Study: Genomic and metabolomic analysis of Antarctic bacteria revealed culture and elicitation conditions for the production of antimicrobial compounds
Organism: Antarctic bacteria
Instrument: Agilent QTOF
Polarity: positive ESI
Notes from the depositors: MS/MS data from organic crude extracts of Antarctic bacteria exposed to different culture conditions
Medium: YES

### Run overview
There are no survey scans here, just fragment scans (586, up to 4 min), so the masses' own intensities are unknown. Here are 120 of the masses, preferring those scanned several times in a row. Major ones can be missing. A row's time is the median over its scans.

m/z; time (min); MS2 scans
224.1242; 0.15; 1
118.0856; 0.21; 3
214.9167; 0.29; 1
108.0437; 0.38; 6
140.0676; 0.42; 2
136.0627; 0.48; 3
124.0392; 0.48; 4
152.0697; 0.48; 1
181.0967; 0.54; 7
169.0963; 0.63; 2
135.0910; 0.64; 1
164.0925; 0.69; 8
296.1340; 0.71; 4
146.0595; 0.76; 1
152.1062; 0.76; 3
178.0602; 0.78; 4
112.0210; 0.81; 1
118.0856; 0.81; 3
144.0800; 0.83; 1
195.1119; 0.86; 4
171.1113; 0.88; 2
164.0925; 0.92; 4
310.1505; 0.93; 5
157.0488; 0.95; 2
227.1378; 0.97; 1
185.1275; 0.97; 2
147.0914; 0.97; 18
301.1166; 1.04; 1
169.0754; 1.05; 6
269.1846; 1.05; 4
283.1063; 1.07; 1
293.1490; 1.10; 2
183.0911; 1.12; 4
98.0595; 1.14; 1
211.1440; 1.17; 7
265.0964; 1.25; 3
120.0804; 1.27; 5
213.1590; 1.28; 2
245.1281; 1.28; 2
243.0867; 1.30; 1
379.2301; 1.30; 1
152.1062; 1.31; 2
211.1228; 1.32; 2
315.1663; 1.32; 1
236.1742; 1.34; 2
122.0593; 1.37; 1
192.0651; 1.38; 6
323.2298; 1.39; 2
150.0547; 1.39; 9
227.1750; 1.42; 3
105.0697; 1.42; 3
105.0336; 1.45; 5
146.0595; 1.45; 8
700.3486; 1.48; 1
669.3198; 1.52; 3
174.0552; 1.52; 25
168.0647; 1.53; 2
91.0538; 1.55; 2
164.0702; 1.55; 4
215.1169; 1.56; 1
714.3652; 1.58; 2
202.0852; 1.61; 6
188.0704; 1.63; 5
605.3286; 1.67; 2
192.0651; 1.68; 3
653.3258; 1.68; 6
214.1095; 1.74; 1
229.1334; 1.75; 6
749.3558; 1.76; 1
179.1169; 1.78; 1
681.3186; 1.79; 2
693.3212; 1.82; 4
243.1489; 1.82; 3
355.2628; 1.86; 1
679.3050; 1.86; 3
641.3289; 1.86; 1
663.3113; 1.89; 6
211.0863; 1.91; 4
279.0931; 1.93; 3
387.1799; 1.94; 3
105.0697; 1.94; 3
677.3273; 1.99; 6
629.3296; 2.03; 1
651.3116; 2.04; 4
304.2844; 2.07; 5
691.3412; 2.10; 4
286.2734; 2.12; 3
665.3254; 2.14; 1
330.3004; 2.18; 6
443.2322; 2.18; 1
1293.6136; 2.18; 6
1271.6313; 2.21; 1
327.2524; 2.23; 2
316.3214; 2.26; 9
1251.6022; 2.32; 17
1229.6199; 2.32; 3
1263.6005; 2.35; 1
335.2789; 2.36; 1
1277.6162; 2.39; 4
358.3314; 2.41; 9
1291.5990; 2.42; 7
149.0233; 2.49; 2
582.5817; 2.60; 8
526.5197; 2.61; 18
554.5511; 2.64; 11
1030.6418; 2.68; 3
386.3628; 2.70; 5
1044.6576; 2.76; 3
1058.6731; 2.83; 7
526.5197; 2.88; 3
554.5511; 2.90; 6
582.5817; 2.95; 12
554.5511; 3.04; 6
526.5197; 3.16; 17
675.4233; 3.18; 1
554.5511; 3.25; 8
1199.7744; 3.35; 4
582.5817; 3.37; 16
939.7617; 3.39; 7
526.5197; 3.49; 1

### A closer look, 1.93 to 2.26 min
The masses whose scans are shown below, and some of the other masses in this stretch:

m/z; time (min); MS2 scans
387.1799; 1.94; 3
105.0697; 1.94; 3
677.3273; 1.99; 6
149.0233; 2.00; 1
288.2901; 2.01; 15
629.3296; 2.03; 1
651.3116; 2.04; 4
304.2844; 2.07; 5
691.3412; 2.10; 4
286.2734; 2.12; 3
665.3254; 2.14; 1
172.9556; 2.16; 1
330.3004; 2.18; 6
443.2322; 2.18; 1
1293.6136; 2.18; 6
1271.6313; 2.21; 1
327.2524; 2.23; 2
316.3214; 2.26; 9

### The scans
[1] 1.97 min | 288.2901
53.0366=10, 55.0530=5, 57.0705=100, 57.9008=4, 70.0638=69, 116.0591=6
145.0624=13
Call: Best ion formula, uncertain: C17H38NO2+. Confidence 0.78.
Possible structures for C17H34O2 [M+NH4]+ (probability): Isopropyl myristate, CCCCCCCCCCCCCC(=O)OC(C)C (0.14); 7-Methyloctyl octanoate, CCCCCCCC(=O)OCCCCCCC(C)C (0.06); Nonyl octanoate, CCCCCCCCCOC(=O)CCCCCCC (0.05); octyl 7-methyloctanoate, CCCCCCCCOC(=O)CCCCCC(C)C (0.05); none of these (0.70)
Peak assignments: m/z 70.0638 C4H8N+; m/z 57.0705 C4H9+; m/z 55.0530 C4H7+

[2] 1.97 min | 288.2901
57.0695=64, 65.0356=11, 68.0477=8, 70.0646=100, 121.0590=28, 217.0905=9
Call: Ion formula C17H38NO2+; adduct and structure open. Confidence 0.95. Likely class: Fatty Acyls.
Peak assignments: m/z 57.0695 C4H9+

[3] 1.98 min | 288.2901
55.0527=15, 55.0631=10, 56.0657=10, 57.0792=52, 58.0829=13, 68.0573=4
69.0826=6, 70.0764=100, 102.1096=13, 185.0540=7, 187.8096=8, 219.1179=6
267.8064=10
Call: Ion formula C17H38NO2+; adduct and structure open. A better scan would help confirm this. Confidence 0.93.
Possible structures for C17H34O2 [M+NH4]+ (probability): Isopropyl myristate, CCCCCCCCCCCCCC(=O)OC(C)C (0.21); hexyl undecanoate, CCCCCCCCCCC(=O)OCCCCCC (0.07); Ethyl pentadecanoate, CCCCCCCCCCCCCCC(=O)OCC (0.04); 6-methylheptyl nonanoate, CCCCCCCCC(=O)OCCCCCC(C)C (0.03); Nonyl octanoate, CCCCCCCCCOC(=O)CCCCCCC (0.03); none of these (0.62)
Peak assignments: m/z 55.0527 C4H7+

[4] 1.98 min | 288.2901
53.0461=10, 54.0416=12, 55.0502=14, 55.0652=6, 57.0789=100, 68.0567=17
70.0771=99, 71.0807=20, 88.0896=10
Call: Ion formula C17H38NO2+; adduct and structure open. A better scan would help confirm this. Much of the strong signal is not assigned to this ion.

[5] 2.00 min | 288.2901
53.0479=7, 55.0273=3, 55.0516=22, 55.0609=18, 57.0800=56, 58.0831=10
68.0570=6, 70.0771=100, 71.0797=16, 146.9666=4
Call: Ion formula C17H38NO2+; adduct and structure open. A better scan would help confirm this. Much of the strong signal is not assigned to this ion.

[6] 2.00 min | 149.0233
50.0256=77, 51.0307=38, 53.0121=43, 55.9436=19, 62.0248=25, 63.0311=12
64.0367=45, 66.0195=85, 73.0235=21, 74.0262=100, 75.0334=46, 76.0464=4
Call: Best ion formula, uncertain: C8H5O3+. Much of the strong signal is not assigned to this ion.

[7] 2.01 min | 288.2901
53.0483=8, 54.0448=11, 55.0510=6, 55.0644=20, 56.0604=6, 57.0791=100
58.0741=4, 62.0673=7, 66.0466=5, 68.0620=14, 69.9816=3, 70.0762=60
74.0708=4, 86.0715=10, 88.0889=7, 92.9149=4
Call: Best ion formula, uncertain: C17H38NO2+. A better scan would help confirm this. Much of the strong signal is not assigned to this ion.

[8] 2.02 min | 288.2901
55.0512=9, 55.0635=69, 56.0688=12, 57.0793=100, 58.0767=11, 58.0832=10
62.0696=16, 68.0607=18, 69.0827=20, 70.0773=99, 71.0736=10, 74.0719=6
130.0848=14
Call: Best ion formula, uncertain: C17H38NO2+. A better scan would help confirm this. Much of the strong signal is not assigned to this ion.

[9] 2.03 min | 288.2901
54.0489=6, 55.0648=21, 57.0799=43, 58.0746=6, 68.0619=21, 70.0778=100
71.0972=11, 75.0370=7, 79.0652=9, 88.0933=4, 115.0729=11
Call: Best ion formula, uncertain: C17H38NO2+. A better scan would help confirm this. Confidence 0.71.

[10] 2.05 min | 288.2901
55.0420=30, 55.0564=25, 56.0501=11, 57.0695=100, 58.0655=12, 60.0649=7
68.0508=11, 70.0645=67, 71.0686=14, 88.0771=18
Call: Best ion formula, uncertain: C17H38NO2+. Confidence 0.72.
Possible structures for C17H34O2 [M+NH4]+ (probability): Isopropyl myristate, CCCCCCCCCCCCCC(=O)OC(C)C (0.14); Ethyl pentadecanoate, CCCCCCCCCCCCCCC(=O)OCC (0.05); Nonyl octanoate, CCCCCCCCCOC(=O)CCCCCCC (0.04); none of these (0.77)
Peak assignments: m/z 70.0645 C4H8N+; m/z 68.0508 C4H6N+; m/z 58.0655 C3H8N+; m/z 57.0695 C4H9+; m/z 56.0501 C3H6N+

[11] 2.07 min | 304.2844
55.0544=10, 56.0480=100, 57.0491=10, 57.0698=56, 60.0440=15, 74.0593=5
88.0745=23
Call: Ion C17H38NO3+, likely [M+H]+ of C17H37NO3; structure open. Confidence 0.77.
Possible structures for C17H37NO3 [M+H]+ (probability): N,N-bis(2-hydroxyethyl)tridecan-1-amine oxide, CCCCCCCCCCCCC[N+]([O-])(CCO)CCO (0.12); CCCCCCCCCCCC[N+]([O-])(CCO)CCCO (in silico) (0.03); none of these (0.85)
Peak assignments: m/z 88.0745 C4H10NO+; m/z 74.0593 C3H8NO+; m/z 60.0440 C2H6NO+; m/z 57.0698 C4H9+; m/z 56.0480 C3H6N+; m/z 55.0544 C4H7+

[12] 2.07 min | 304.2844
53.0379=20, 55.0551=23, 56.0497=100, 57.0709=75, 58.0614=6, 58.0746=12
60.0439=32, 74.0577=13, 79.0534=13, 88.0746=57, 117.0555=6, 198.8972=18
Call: Ion C17H38NO3+, likely [M+H]+ of C17H37NO3; structure open. Confidence 0.75.
Possible structures for C17H37NO3 [M+H]+ (probability): N,N-bis(2-hydroxyethyl)tridecan-1-amine oxide, CCCCCCCCCCCCC[N+]([O-])(CCO)CCO (0.12); CCCCCCCCCCCC[N+]([O-])(CCO)CCCO (in silico) (0.03); none of these (0.85)
Peak assignments: m/z 117.0555 C5H9O3+; m/z 88.0746 C4H10NO+; m/z 79.0534 C6H7+; m/z 60.0439 C2H6NO+; m/z 57.0709 C4H9+; m/z 56.0497 C3H6N+; m/z 55.0551 C4H7+; m/z 53.0379 C4H5+

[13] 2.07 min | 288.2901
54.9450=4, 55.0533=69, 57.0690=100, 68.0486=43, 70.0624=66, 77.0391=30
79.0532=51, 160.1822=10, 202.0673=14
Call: Best ion formula, uncertain: C17H38NO2+. Confidence 0.65.
Possible structures for C17H34O2 [M+NH4]+ (probability): Isopropyl myristate, CCCCCCCCCCCCCC(=O)OC(C)C (0.09); Ethyl pentadecanoate, CCCCCCCCCCCCCCC(=O)OCC (0.03); none of these (0.88)
Peak assignments: m/z 79.0532 C6H7+; m/z 68.0486 C4H6N+; m/z 57.0690 C4H9+; m/z 55.0533 C4H7+

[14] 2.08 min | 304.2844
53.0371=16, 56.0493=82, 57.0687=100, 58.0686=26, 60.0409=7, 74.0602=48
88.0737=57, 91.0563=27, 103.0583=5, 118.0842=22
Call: Ion C17H38NO3+, likely [M+H]+ of C17H37NO3; structure open. Confidence 0.75.
Possible structures for C17H37NO3 [M+H]+ (probability): N,N-bis(2-hydroxyethyl)tridecan-1-amine oxide, CCCCCCCCCCCCC[N+]([O-])(CCO)CCO (0.12); CCCCCCCCCCCC[N+]([O-])(CCO)CCCO (in silico) (0.03); none of these (0.85)
Peak assignments: m/z 118.0842 C5H12NO2+; m/z 74.0602 C3H8NO+; m/z 57.0687 C4H9+; m/z 56.0493 C3H6N+; m/z 53.0371 C4H5+

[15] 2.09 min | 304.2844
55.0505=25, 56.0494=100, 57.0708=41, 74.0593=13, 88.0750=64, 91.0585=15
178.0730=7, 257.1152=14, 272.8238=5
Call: Ion C17H38NO3+, likely [M+H]+ of C17H37NO3; structure open. Confidence 0.75.
Possible structures for C17H37NO3 [M+H]+ (probability): N,N-bis(2-hydroxyethyl)tridecan-1-amine oxide, CCCCCCCCCCCCC[N+]([O-])(CCO)CCO (0.12); CCCCCCCCCCCC[N+]([O-])(CCO)CCCO (in silico) (0.03); none of these (0.85)
Peak assignments: m/z 88.0750 C4H10NO+; m/z 74.0593 C3H8NO+; m/z 57.0708 C4H9+; m/z 56.0494 C3H6N+

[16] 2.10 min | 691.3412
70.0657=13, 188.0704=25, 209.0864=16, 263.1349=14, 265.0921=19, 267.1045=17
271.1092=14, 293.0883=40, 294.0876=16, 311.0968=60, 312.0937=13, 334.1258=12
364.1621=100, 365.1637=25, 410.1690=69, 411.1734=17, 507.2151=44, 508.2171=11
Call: By mass alone: 70.0657 C4H8N+.

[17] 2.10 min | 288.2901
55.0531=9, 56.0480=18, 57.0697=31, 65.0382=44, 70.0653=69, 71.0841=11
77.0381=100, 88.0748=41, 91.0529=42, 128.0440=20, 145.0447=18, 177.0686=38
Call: Best ion formula, uncertain: C17H38NO2+. A better scan would help confirm this.

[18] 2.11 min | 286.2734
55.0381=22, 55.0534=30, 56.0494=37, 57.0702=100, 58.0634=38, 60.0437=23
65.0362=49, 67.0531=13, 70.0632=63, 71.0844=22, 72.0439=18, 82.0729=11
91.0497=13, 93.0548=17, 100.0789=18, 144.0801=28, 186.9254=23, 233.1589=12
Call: Ion C17H36NO2+, likely [M+H]+ of C17H35NO2; structure open. Confidence 0.81.
Peak assignments: m/z 72.0439 C3H6NO+; m/z 71.0844 C5H11+; m/z 70.0632 C4H8N+; m/z 67.0531 C5H7+; m/z 60.0437 C2H6NO+; m/z 58.0634 C3H8N+; m/z 57.0702 C4H9+; m/z 56.0494 C3H6N+; m/z 55.0534 C4H7+

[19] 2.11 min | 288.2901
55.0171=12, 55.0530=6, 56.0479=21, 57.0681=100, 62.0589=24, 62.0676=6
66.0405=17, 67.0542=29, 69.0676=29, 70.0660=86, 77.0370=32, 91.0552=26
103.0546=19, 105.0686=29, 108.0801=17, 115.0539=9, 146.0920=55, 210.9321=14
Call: Best ion formula, uncertain: C17H38NO2+. A better scan would help confirm this. Confidence 0.89.
Peak assignments: m/z 67.0542 C5H7+; m/z 57.0681 C4H9+; m/z 55.0530 C4H7+; m/z 55.0171 C3H3O+

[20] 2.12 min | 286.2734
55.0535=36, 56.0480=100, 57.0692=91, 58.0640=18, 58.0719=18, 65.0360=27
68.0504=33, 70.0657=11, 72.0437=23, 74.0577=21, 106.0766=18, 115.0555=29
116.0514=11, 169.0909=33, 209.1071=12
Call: Best ion formula, uncertain: C17H36NO2+. Confidence 0.68.
Peak assignments: m/z 72.0437 C3H6NO+; m/z 70.0657 C4H8N+; m/z 68.0504 C4H6N+; m/z 58.0640 C3H8N+; m/z 57.0692 C4H9+; m/z 56.0480 C3H6N+; m/z 55.0535 C4H7+

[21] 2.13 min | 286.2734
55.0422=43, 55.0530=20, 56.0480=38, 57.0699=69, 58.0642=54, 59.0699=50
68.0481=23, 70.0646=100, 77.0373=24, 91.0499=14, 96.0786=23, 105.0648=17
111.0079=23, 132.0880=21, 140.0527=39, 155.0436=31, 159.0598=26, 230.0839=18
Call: Ion formula C17H36NO2+; adduct and structure open. Confidence 0.99.
Peak assignments: m/z 77.0373 C6H5+; m/z 70.0646 C4H8N+; m/z 68.0481 C4H6N+; m/z 58.0642 C3H8N+; m/z 57.0699 C4H9+; m/z 56.0480 C3H6N+; m/z 55.0530 C4H7+

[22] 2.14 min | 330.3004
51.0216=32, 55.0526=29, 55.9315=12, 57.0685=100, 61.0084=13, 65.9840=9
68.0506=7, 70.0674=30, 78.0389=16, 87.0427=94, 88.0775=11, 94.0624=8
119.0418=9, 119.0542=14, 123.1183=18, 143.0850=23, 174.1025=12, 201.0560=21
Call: Ion formula C19H40NO3+; adduct and structure open. Confidence 1.00.
Peak assignments: m/z 87.0427 C4H7O2+; m/z 68.0506 C4H6N+; m/z 57.0685 C4H9+; m/z 55.0526 C4H7+; m/z 51.0216 C4H3+

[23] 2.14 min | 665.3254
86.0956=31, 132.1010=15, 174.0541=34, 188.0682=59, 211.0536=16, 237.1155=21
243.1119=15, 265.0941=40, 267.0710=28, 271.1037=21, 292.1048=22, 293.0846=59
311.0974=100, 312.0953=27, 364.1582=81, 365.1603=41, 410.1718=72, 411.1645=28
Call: By mass alone: 86.0956 C5H12N+.

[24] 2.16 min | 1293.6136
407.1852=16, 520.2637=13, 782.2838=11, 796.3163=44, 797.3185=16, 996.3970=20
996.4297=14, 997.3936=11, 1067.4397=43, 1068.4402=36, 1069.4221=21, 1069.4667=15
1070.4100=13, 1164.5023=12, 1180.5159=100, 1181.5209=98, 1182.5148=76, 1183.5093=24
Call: [M+Na]+ of C62H86N12O17; a weak lead is Actinomycin X0(beta), Cc1c2oc3c(C)ccc(C(=O)NC4C(=O)NC(C(C)C)C(=O)N5CCCC5C(=O)N(C)CC(=O)N(C)C(C(C)C)C(=O)OC4C)c3nc-2c(C(=O)NC2C(=O)NC(C(C)C)C(=O)N3CC(O)CC3C(=O)N(C)CC(=O)N(C)C(C(C)C)C(=O)OC2C)c(N)c1=O or something close to it. Confidence 0.53.
Possible structures for C62H86N12O17 [M+Na]+ (probability): Actinomycin X0(beta), Cc1c2oc3c(C)ccc(C(=O)NC4C(=O)NC(C(C)C)C(=O)N5CCCC5C(=O)N(C)CC(=O)N(C)C(C(C)C)C(=O)OC4C)c3nc-2c(C(=O)NC2C(=O)NC(C(C)C)C(=O)N3CC(O)CC3C(=O)N(C)CC(=O)N(C)C(C(C)C)C(=O)OC2C)c(N)c1=O (0.21); Cc1c2oc3c(C)ccc(C(=O)NC4C(=O)NC(C(C)C)C(=O)N5CC(O)CC5C(=O)N(C)CC(=O)N(C)C(C(C)C)C(=O)OC4C)c3nc-2c(C(=O)NC2C(=O)NC(C(C)C)C(=O)N3CCCC3C(=O)N(C)CC(=O)N(C)C(C(C)C)C(=O)OC2C)c(N)c1=O (0.07); none of these (0.72)

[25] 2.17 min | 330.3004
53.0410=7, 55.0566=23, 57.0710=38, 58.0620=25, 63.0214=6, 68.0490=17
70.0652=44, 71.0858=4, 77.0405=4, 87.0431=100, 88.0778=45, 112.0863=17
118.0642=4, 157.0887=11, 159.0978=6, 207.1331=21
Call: Ion C19H40NO3+, likely [M+H]+ of C19H39NO3; structure open. Confidence 0.71.
Peak assignments: m/z 87.0431 C4H7O2+; m/z 70.0652 C4H8N+; m/z 68.0490 C4H6N+; m/z 63.0214 C5H3+; m/z 57.0710 C4H9+

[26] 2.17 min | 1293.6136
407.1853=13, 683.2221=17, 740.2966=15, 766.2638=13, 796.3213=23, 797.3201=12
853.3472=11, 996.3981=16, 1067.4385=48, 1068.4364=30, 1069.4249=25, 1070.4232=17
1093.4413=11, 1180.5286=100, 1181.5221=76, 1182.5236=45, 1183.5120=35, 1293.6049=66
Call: [M+Na]+ of C62H86N12O17; a weak lead is Actinomycin X0(beta), Cc1c2oc3c(C)ccc(C(=O)NC4C(=O)NC(C(C)C)C(=O)N5CCCC5C(=O)N(C)CC(=O)N(C)C(C(C)C)C(=O)OC4C)c3nc-2c(C(=O)NC2C(=O)NC(C(C)C)C(=O)N3CC(O)CC3C(=O)N(C)CC(=O)N(C)C(C(C)C)C(=O)OC2C)c(N)c1=O or something close to it. Confidence 0.53.
Possible structures for C62H86N12O17 [M+Na]+ (probability): Actinomycin X0(beta), Cc1c2oc3c(C)ccc(C(=O)NC4C(=O)NC(C(C)C)C(=O)N5CCCC5C(=O)N(C)CC(=O)N(C)C(C(C)C)C(=O)OC4C)c3nc-2c(C(=O)NC2C(=O)NC(C(C)C)C(=O)N3CC(O)CC3C(=O)N(C)CC(=O)N(C)C(C(C)C)C(=O)OC2C)c(N)c1=O (0.21); Cc1c2oc3c(C)ccc(C(=O)NC4C(=O)NC(C(C)C)C(=O)N5CC(O)CC5C(=O)N(C)CC(=O)N(C)C(C(C)C)C(=O)OC4C)c3nc-2c(C(=O)NC2C(=O)NC(C(C)C)C(=O)N3CCCC3C(=O)N(C)CC(=O)N(C)C(C(C)C)C(=O)OC2C)c(N)c1=O (0.07); none of these (0.72)

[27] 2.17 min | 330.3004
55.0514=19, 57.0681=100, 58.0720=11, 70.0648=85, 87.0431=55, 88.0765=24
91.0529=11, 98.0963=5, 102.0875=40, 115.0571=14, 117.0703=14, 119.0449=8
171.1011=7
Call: Ion C19H40NO3+, likely [M+H]+ of C19H39NO3; structure open. Confidence 0.71.
Peak assignments: m/z 171.1011 C9H15O3+; m/z 117.0703 C9H9+; m/z 98.0963 C6H12N+; m/z 91.0529 C7H7+; m/z 88.0765 C4H10NO+; m/z 87.0431 C4H7O2+; m/z 70.0648 C4H8N+; m/z 57.0681 C4H9+

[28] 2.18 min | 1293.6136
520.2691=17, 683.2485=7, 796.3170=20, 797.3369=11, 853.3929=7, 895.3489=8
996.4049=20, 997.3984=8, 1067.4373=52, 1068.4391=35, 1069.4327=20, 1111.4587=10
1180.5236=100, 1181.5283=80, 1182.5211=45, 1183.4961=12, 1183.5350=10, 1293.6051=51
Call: [M+Na]+ of C62H86N12O17; a weak lead is Actinomycin X0(beta), Cc1c2oc3c(C)ccc(C(=O)NC4C(=O)NC(C(C)C)C(=O)N5CCCC5C(=O)N(C)CC(=O)N(C)C(C(C)C)C(=O)OC4C)c3nc-2c(C(=O)NC2C(=O)NC(C(C)C)C(=O)N3CC(O)CC3C(=O)N(C)CC(=O)N(C)C(C(C)C)C(=O)OC2C)c(N)c1=O or something close to it. Confidence 0.53.
Possible structures for C62H86N12O17 [M+Na]+ (probability): Actinomycin X0(beta), Cc1c2oc3c(C)ccc(C(=O)NC4C(=O)NC(C(C)C)C(=O)N5CCCC5C(=O)N(C)CC(=O)N(C)C(C(C)C)C(=O)OC4C)c3nc-2c(C(=O)NC2C(=O)NC(C(C)C)C(=O)N3CC(O)CC3C(=O)N(C)CC(=O)N(C)C(C(C)C)C(=O)OC2C)c(N)c1=O (0.21); Cc1c2oc3c(C)ccc(C(=O)NC4C(=O)NC(C(C)C)C(=O)N5CC(O)CC5C(=O)N(C)CC(=O)N(C)C(C(C)C)C(=O)OC4C)c3nc-2c(C(=O)NC2C(=O)NC(C(C)C)C(=O)N3CCCC3C(=O)N(C)CC(=O)N(C)C(C(C)C)C(=O)OC2C)c(N)c1=O (0.07); none of these (0.72)

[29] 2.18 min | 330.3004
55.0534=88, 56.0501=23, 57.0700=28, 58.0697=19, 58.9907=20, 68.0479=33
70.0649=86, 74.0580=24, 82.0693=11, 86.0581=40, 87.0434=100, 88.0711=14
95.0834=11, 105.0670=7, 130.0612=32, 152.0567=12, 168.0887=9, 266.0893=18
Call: Best ion formula, uncertain: C19H40NO3+. Confidence 0.69.
Possible structures for C19H39NO3 [M+H]+ (probability): Penaresidin A, CCC(C)C(O)CCCCCCCCCCC1NC(CO)C1O (0.17); Penaresidin B, CC(C)CC(O)CCCCCCCCCCC1NC(CO)C1O (0.09); CC(C)CCC(O)CCCCCCCCCC1NC(CO)C1O (0.06); CCC(C)CC(O)CCCCCCCCCC1NC(CO)C1O (0.05); none of these (0.63)
Peak assignments: m/z 87.0434 C4H7O2+; m/z 86.0581 C4H8NO+; m/z 70.0649 C4H8N+; m/z 68.0479 C4H6N+; m/z 57.0700 C4H9+; m/z 56.0501 C3H6N+; m/z 55.0534 C4H7+

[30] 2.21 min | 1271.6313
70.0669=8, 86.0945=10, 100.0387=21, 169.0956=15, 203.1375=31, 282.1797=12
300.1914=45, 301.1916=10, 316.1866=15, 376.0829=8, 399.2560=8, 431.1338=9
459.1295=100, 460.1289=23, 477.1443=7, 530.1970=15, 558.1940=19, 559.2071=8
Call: Elutes with scan 24, and the two masses fit one molecule, C62H86N12O17, as [M+Na]+ there and [M+H]+ here. That would make the ion C62H87N12O17+.
Possible structures for C62H86N12O17 [M+H]+ (probability): Cc1c2oc3c(C)ccc(C(=O)NC4C(=O)NC(C(C)C)C(=O)N5CC(O)CC5C(=O)N(C)CC(=O)N(C)C(C(C)C)C(=O)OC4C)c3nc-2c(C(=O)NC2C(=O)NC(C(C)C)C(=O)N3CCCC3C(=O)N(C)CC(=O)N(C)C(C(C)C)C(=O)OC2C)c(N)c1=O (0.10); Actinomycin X0(beta), Cc1c2oc3c(C)ccc(C(=O)NC4C(=O)NC(C(C)C)C(=O)N5CCCC5C(=O)N(C)CC(=O)N(C)C(C(C)C)C(=O)OC4C)c3nc-2c(C(=O)NC2C(=O)NC(C(C)C)C(=O)N3CC(O)CC3C(=O)N(C)CC(=O)N(C)C(C(C)C)C(=O)OC2C)c(N)c1=O (0.09); Cc1c2oc3c(C)c(O)c(N)c(C(=O)NC4C(=O)NC(C(C)C)C(=O)N5CCCC5C(=O)N(C)CC(=O)N(C)C(C(C)C)C(=O)OC4C)c3nc-2c(C(=O)NC2C(=O)NC(C(C)C)C(=O)N3CCCC3C(=O)N(C)CC(=O)N(C)C(C(C)C)C(=O)OC2C)cc1=O (0.04); none of these (0.77)
Peak assignments: m/z 100.0387 C4H6NO2+; m/z 86.0945 C5H12N+

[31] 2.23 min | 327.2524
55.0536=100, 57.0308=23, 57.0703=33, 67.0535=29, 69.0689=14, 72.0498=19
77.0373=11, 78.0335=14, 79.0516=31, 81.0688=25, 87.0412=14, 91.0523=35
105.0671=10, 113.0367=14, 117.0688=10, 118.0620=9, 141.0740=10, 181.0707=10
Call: Ion C19H35O4+, likely [M+H]+ of C19H34O4; structure open. Confidence 0.70.
Peak assignments: m/z 117.0688 C9H9+; m/z 113.0367 C9H5+; m/z 91.0523 C7H7+; m/z 81.0688 C6H9+; m/z 77.0373 C6H5+; m/z 69.0689 C5H9+; m/z 67.0535 C5H7+; m/z 57.0703 C4H9+; m/z 55.0536 C4H7+

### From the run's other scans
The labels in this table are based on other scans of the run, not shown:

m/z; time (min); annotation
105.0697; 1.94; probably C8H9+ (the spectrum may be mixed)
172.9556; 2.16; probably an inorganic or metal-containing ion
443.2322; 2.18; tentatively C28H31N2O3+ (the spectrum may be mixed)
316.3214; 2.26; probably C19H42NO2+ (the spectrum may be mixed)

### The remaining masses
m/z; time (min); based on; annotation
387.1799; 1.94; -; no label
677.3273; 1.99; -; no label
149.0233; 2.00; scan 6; tentatively C8H5O3+ (the spectrum may be mixed)
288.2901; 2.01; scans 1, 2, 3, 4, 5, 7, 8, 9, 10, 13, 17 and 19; tentatively C17H38NO2+
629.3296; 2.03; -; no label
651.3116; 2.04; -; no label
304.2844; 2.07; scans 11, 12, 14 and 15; probably C17H37NO3 [M+H]+
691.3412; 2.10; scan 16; no label
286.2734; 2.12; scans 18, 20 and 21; probably C17H35NO2 [M+H]+
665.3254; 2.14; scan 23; no label
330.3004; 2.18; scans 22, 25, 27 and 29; probably C19H39NO3 [M+H]+
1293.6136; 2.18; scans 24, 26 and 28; tentatively Actinomycin X0(beta) or an isomer, C62H86N12O17 [M+Na]+
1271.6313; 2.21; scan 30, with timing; probably [M+H]+ of the molecule that gives 1293.6136 (tentatively Actinomycin X0(beta) or an isomer)
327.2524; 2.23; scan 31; probably C19H34O4 [M+H]+

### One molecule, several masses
- At 2.18 min, 2 masses probably come from one molecule, tentatively Actinomycin X0(beta) or an isomer (C62H86N12O17): 1293.6136 [M+Na]+ and 1271.6313 [M+H]+.